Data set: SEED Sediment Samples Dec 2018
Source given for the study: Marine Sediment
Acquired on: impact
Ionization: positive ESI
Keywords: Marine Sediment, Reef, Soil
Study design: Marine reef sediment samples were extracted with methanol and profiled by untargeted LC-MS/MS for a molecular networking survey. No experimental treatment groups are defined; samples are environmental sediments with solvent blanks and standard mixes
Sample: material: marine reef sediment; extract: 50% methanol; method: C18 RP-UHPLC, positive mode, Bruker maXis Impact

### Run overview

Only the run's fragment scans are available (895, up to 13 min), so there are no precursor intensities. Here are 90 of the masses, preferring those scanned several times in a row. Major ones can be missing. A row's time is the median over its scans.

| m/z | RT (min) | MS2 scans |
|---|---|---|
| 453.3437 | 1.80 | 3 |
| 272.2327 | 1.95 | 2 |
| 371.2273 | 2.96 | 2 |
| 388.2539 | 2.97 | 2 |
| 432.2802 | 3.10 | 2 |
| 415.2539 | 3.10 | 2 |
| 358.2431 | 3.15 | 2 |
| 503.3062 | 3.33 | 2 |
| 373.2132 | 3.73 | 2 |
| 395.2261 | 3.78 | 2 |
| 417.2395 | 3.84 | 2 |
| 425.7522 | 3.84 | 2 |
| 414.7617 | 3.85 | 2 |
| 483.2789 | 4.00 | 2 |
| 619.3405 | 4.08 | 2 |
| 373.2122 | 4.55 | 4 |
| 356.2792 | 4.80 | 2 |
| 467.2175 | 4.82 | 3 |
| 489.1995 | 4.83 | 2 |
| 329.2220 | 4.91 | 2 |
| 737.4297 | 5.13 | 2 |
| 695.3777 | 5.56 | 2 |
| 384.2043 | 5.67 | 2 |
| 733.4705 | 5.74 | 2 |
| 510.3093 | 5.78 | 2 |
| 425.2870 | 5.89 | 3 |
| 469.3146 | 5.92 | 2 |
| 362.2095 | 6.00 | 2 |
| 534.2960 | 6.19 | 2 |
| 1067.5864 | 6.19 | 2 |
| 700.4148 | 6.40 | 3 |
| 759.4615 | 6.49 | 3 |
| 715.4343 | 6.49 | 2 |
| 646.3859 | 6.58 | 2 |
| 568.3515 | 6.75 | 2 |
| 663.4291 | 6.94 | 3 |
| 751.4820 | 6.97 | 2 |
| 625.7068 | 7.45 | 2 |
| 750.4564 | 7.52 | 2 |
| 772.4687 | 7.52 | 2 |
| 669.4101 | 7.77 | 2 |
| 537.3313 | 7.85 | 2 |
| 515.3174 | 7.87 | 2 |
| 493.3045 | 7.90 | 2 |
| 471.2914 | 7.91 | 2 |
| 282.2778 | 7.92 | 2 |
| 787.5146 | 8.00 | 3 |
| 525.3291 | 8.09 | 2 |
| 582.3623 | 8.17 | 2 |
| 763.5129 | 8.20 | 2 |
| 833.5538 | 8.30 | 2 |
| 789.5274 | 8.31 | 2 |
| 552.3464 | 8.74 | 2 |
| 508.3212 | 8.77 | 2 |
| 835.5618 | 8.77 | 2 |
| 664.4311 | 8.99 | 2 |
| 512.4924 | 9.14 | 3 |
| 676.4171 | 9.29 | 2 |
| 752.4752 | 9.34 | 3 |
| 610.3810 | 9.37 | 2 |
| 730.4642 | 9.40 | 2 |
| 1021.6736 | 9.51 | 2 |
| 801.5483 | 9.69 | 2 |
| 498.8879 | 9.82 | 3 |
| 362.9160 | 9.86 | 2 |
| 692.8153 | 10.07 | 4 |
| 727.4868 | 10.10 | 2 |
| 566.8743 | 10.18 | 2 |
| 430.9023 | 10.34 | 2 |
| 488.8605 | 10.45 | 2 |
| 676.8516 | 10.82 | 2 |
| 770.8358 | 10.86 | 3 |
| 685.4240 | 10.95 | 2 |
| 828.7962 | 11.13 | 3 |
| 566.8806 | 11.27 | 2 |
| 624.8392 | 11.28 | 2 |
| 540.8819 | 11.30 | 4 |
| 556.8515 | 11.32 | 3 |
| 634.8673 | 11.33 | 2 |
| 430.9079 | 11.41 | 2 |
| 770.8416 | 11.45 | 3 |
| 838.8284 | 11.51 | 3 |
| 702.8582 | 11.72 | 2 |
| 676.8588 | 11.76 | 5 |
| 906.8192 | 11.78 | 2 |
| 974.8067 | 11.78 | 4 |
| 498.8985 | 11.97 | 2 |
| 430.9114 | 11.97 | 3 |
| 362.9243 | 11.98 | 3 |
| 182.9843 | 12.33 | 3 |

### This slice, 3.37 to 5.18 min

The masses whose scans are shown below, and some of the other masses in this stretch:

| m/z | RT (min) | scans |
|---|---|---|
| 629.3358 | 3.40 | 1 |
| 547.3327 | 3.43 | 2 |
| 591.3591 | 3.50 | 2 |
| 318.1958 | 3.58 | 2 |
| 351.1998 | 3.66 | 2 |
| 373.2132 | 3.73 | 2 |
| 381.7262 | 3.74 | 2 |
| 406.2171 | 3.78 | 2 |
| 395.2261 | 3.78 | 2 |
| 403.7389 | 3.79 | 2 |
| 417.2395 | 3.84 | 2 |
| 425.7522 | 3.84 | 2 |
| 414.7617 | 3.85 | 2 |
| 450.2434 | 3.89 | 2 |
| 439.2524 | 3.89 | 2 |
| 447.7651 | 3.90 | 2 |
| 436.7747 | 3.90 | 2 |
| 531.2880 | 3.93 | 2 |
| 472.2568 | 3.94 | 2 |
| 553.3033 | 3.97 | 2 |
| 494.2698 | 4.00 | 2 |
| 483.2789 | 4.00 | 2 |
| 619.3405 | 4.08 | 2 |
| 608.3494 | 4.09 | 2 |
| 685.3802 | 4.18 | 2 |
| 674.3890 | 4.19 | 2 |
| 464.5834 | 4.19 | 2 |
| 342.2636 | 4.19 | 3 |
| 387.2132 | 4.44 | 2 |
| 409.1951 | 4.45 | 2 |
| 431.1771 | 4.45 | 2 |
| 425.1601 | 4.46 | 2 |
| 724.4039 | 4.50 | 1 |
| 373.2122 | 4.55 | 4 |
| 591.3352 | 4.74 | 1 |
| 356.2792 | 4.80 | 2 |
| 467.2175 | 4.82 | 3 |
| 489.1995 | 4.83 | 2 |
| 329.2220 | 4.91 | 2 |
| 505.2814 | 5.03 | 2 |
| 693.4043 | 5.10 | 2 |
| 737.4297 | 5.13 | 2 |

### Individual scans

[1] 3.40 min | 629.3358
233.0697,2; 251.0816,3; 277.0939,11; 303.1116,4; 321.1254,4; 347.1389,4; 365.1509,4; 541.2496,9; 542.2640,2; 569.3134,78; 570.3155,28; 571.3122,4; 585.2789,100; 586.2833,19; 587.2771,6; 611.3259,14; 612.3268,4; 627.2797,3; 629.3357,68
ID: Neutral losses: H2O to 611.3259, C2H4O2 to 569.3134. No confident formula. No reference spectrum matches.

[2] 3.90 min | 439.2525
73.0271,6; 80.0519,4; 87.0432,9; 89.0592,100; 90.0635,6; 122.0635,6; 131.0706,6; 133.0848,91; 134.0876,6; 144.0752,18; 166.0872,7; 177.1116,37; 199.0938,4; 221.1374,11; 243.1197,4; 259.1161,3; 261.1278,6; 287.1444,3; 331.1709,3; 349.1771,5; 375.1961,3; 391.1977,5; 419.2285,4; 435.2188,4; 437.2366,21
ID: Fragments with one fitting formula: 131.0706 C6H11O3+, 89.0592 C4H9O2+. No confident formula. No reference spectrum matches.

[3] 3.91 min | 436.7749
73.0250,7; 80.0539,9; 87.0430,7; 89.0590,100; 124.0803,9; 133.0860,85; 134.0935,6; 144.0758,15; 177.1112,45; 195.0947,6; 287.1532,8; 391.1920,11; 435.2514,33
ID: Fragments with one fitting formula: 133.0860 C6H13O3+, 89.0590 C4H9O2+. No confident formula. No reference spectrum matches.

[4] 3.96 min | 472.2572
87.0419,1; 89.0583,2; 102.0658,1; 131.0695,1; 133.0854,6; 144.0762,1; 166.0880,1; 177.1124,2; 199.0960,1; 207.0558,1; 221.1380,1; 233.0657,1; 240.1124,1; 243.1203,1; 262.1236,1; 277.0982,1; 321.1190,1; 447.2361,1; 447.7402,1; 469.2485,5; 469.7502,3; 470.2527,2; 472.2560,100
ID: Fragments with one fitting formula: 144.0762 C5H10N3O2+, 133.0854 C6H13O3+, 102.0658 C3H8N3O+. No confident formula. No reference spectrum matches.

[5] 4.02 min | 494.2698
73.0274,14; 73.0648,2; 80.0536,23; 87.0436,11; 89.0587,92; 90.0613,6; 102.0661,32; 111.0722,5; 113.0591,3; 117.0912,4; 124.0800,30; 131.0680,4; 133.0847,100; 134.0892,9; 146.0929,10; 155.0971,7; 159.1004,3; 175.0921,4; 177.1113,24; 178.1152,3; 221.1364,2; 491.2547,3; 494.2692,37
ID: Fragments with one fitting formula: 102.0661 C3H8N3O+, 87.0436 C4H7O2+. No confident formula. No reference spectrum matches.

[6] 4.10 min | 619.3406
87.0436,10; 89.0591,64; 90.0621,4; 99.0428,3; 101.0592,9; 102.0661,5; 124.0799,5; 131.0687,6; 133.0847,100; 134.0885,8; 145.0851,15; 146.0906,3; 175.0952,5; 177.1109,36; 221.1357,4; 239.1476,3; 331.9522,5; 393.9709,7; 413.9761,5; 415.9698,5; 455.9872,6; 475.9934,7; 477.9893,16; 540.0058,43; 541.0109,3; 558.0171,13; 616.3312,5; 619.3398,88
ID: Fragments with one fitting formula: 101.0592 C5H9O2+, 89.0591 C4H9O2+, 87.0436 C4H7O2+. No confident formula. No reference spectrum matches.

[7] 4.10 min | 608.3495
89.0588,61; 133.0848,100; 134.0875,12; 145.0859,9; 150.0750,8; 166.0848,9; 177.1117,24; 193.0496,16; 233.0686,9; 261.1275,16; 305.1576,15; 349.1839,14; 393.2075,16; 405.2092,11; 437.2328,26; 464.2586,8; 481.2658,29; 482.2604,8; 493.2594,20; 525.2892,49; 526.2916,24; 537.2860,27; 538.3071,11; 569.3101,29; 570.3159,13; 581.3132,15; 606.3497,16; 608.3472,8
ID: Tentative composition C25H54NO15+. The call may need more than this one scan.

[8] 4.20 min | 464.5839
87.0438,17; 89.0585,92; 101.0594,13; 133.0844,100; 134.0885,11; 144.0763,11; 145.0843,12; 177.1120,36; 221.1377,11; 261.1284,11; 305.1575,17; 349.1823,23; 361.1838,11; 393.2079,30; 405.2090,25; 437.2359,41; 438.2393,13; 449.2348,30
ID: Fragments with one fitting formula: 144.0763 C5H10N3O2+, 101.0594 C5H9O2+, 87.0438 C4H7O2+. No confident formula. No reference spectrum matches.

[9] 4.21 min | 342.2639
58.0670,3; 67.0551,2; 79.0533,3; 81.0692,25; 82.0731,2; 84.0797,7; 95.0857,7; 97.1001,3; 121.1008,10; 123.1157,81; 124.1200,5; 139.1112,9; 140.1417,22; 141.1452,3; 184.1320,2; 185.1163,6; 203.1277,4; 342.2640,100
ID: Ion formula C19H36NO4+; adduct and structure open. A better scan would help confirm this.
Peak formulas, by exact mass:
m/z 342.2640 C19H36NO4+ precursor
m/z 203.1277 C10H19O4+
m/z 185.1163 C10H17O3+
m/z 139.1112 C9H15O+
m/z 123.1157 C9H15+
m/z 121.1008 C9H13+
m/z 95.0857 C7H11+
m/z 84.0797 C5H10N+
m/z 81.0692 C6H9+
m/z 79.0533 C6H7+

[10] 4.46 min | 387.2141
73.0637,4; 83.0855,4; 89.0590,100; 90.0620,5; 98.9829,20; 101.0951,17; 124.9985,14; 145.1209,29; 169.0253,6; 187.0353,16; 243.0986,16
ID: Tentatively bis[2-(2-butoxyethoxy)ethyl] hydrogen phosphate, CCCCOCCOCCOP(=O)(O)OCCOCCOCCCC (C16H35O8P, [M+H]+). Class: Organic phosphoric acids and derivatives. This ion alone may not settle the call.
Peak formulas, by exact mass:
m/z 243.0986 C8H20O6P+
m/z 169.0253 C4H10O5P+
m/z 101.0951 C6H13O+
m/z 89.0590 C4H9O2+
m/z 83.0855 C6H11+

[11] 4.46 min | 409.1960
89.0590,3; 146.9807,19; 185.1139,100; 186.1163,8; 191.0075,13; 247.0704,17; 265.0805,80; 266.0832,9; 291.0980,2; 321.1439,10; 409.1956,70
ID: Elutes with scan 10, and the two masses fit one molecule, C16H35O8P, as [M+H]+ there and [M+Na]+ here. Tentatively bis[2-(2-butoxyethoxy)ethyl] hydrogen phosphate, CCCCOCCOCCOP(=O)(O)OCCOCCOCCCC (C16H35O8P, [M+Na]+).
Peak formulas, by exact mass:
m/z 409.1956 C16H35NaO8P+ precursor
m/z 321.1439 C12H27NaO6P+ loss of C4H8O2
m/z 265.0805 C8H19NaO6P+
m/z 247.0704 C8H17NaO5P+
m/z 191.0075 C4H9NaO5P+
m/z 185.1139 C8H18NaO3+
m/z 146.9807 C2H5NaO4P+
Structure candidates for C16H35O8P [M+Na]+, most likely first:
bis[2-(2-butoxyethoxy)ethyl] hydrogen phosphate, CCCCOCCOCCOP(=O)(O)OCCOCCOCCCC (69%)
something else (31%)

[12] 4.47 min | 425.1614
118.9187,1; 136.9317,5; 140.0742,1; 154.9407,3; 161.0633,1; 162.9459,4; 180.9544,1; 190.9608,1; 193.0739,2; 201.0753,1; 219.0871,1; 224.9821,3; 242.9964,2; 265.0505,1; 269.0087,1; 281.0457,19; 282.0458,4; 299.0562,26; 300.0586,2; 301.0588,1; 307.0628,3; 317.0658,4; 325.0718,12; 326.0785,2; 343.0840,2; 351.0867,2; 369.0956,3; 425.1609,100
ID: Reads as metal adduct ion.

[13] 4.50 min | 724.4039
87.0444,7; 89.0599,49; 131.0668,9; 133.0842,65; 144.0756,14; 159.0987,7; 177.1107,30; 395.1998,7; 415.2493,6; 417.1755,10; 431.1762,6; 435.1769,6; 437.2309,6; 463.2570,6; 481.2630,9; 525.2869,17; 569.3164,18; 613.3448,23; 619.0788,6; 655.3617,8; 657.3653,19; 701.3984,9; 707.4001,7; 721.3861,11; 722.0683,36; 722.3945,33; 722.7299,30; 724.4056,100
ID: Fragments with one fitting formula: 89.0599 C4H9O2+, 87.0444 C4H7O2+. No confident formula. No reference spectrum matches.

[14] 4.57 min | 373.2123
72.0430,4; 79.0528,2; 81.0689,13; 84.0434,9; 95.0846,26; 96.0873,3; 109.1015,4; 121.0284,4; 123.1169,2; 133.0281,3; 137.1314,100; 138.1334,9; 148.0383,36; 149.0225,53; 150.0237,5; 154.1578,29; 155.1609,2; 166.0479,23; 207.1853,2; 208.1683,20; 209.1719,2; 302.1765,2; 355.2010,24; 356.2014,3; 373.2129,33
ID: C21H29N2O4+; most likely C21H28N2O4 as [M+H]+. No structure assigned. Class: Benzene and substituted derivatives. A better scan would help confirm this.
Peak formulas, by exact mass:
m/z 373.2129 C21H29N2O4+ precursor
m/z 355.2010 C21H27N2O3+ loss of H2O
m/z 208.1683 C13H22NO+
m/z 154.1578 C10H20N+
m/z 149.0225 C8H5O3+
m/z 148.0383 C8H6NO2+
m/z 137.1314 C10H17+
m/z 121.0284 C7H5O2+
m/z 109.1015 C8H13+
m/z 95.0846 C7H11+
m/z 84.0434 C4H6NO+
m/z 81.0689 C6H9+

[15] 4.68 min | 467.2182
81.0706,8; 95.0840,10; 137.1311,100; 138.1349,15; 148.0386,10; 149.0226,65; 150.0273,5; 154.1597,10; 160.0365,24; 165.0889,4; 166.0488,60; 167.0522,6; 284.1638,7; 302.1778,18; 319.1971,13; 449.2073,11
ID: C26H31N2O6+; most likely C26H30N2O6 as [M+H]+. No structure assigned.
Peak formulas, by exact mass:
m/z 449.2073 C26H29N2O5+ loss of H2O
m/z 302.1778 C21H22N2+•
m/z 284.1638 C18H22NO2+
m/z 166.0488 C8H8NO3+
m/z 154.1597 C10H20N+
m/z 149.0226 C8H5O3+
m/z 148.0386 C8H6NO2+
m/z 81.0706 C6H9+

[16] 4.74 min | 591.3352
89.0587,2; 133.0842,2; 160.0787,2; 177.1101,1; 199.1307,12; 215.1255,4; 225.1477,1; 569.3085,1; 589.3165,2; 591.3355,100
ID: No confident formula. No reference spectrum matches.

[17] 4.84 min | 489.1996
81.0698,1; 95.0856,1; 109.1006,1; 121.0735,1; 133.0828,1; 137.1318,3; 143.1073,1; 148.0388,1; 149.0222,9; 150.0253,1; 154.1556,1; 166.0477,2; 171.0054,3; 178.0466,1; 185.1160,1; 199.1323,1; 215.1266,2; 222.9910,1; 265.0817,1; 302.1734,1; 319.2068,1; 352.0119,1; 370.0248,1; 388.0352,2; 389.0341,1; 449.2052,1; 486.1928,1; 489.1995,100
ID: Appears at about the same time as scan 15, and the two masses fit one molecule, C26H30N2O6, as [M+H]+ there and [M+Na]+ here. The ion is then C26H30N2NaO6+.
Peak formulas, by exact mass:
m/z 489.1995 C26H30N2NaO6+ precursor
m/z 302.1734 C16H25NNaO3+
m/z 265.0817 C12H13N2O5+
m/z 215.1266 C11H19O4+
m/z 199.1323 C11H19O3+
m/z 185.1160 C10H17O3+
m/z 178.0466 C7H9NNaO3+
m/z 166.0477 C6H9NNaO3+
m/z 149.0222 C8H5O3+
m/z 148.0388 C8H6NO2+
m/z 143.1073 C8H15O2+
m/z 137.1318 C10H17+
m/z 121.0735 C5H10N2Na+
m/z 109.1006 C8H13+
m/z 95.0856 C7H11+
m/z 81.0698 C6H9+

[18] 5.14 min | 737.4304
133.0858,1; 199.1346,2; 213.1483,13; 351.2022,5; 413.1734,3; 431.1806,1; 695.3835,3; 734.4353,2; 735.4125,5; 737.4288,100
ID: Neutral losses: C3H6 to 695.3835. Fragments with one fitting formula: 133.0858 C6H13O3+. No confident formula. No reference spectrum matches.

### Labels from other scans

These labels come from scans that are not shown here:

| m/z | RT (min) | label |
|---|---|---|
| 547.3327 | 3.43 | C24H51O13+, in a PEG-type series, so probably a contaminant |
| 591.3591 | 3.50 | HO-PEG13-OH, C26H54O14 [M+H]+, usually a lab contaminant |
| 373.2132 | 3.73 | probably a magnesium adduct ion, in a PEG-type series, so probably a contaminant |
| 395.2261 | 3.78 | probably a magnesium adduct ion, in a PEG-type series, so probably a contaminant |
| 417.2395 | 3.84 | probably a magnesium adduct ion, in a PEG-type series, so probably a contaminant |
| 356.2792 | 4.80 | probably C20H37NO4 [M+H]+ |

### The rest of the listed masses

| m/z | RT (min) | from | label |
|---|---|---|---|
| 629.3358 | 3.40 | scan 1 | unknown |
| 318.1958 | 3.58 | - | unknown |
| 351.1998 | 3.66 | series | likely an ethoxylated polymer, one of a series with steps of C2H4O |
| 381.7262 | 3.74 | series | likely an ethoxylated polymer, one of a series with steps of C2H4O |
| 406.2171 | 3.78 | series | likely an ethoxylated polymer, one of a series with steps of C2H4O |
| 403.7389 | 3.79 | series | likely an ethoxylated polymer, one of a series with steps of C2H4O |
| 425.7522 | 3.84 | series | likely an ethoxylated polymer, one of a series with steps of C2H4O |
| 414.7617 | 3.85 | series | likely an ethoxylated polymer, one of a series with steps of C2H4O |
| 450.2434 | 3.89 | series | likely an ethoxylated polymer, one of a series with steps of C2H4O |
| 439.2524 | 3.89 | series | likely an ethoxylated polymer, one of a series with steps of C2H4O |
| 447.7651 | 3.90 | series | likely an ethoxylated polymer, one of a series with steps of C2H4O |
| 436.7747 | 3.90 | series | likely an ethoxylated polymer, one of a series with steps of C2H4O |
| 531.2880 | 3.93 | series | likely an ethoxylated polymer, one of a series with steps of C2H4O |
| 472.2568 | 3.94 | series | likely an ethoxylated polymer, one of a series with steps of C2H4O |
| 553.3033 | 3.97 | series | likely an ethoxylated polymer, one of a series with steps of C2H4O |
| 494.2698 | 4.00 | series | likely an ethoxylated polymer, one of a series with steps of C2H4O |
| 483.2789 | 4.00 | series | likely an ethoxylated polymer, one of a series with steps of C2H4O |
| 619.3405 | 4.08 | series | likely an ethoxylated polymer, one of a series with steps of C2H4O |
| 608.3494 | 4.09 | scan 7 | tentatively C25H54NO15+, in a PEG-type series, so probably a contaminant |
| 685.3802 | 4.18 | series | likely an ethoxylated polymer, one of a series with steps of C2H4O |
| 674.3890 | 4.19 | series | likely an ethoxylated polymer, one of a series with steps of C2H4O |
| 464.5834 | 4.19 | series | likely an ethoxylated polymer, one of a series with steps of C2H4O |
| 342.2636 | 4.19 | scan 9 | probably C19H36NO4+ |
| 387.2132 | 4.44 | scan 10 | tentatively bis[2-(2-butoxyethoxy)ethyl] hydrogen phosphate, C16H35O8P [M+H]+, usually a lab contaminant |
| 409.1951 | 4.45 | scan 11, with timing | probably [M+Na]+ of the molecule that gives 387.2132 (C16H35O8P), usually a lab contaminant |
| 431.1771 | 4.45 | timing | probably [M+2Na-H]+ of the molecule that gives 387.2132 (C16H35O8P), usually a lab contaminant |
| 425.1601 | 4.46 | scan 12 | probably a metal adduct ion |
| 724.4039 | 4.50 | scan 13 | unknown |
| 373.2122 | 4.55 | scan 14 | probably C21H28N2O4 [M+H]+ |
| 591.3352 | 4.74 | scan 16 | unknown |
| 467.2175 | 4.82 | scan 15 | probably C26H30N2O6 [M+H]+ |
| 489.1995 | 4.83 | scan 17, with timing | probably [M+Na]+ of the molecule that gives 467.2175 (C26H30N2O6) |
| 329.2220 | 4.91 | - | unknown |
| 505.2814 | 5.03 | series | likely an ethoxylated polymer, one of a series with steps of C2H4O |
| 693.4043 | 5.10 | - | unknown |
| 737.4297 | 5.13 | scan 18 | unknown |

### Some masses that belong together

- At 4.44 min, 3 masses probably come from one molecule, tentatively bis[2-(2-butoxyethoxy)ethyl] hydrogen phosphate (C16H35O8P), usually a lab contaminant: 387.2132 [M+H]+, 409.1951 [M+Na]+ and 431.1771 [M+2Na-H]+.
- At 4.82 min, 2 masses probably come from one molecule, C26H30N2O6: 467.2175 [M+H]+ and 489.1995 [M+Na]+.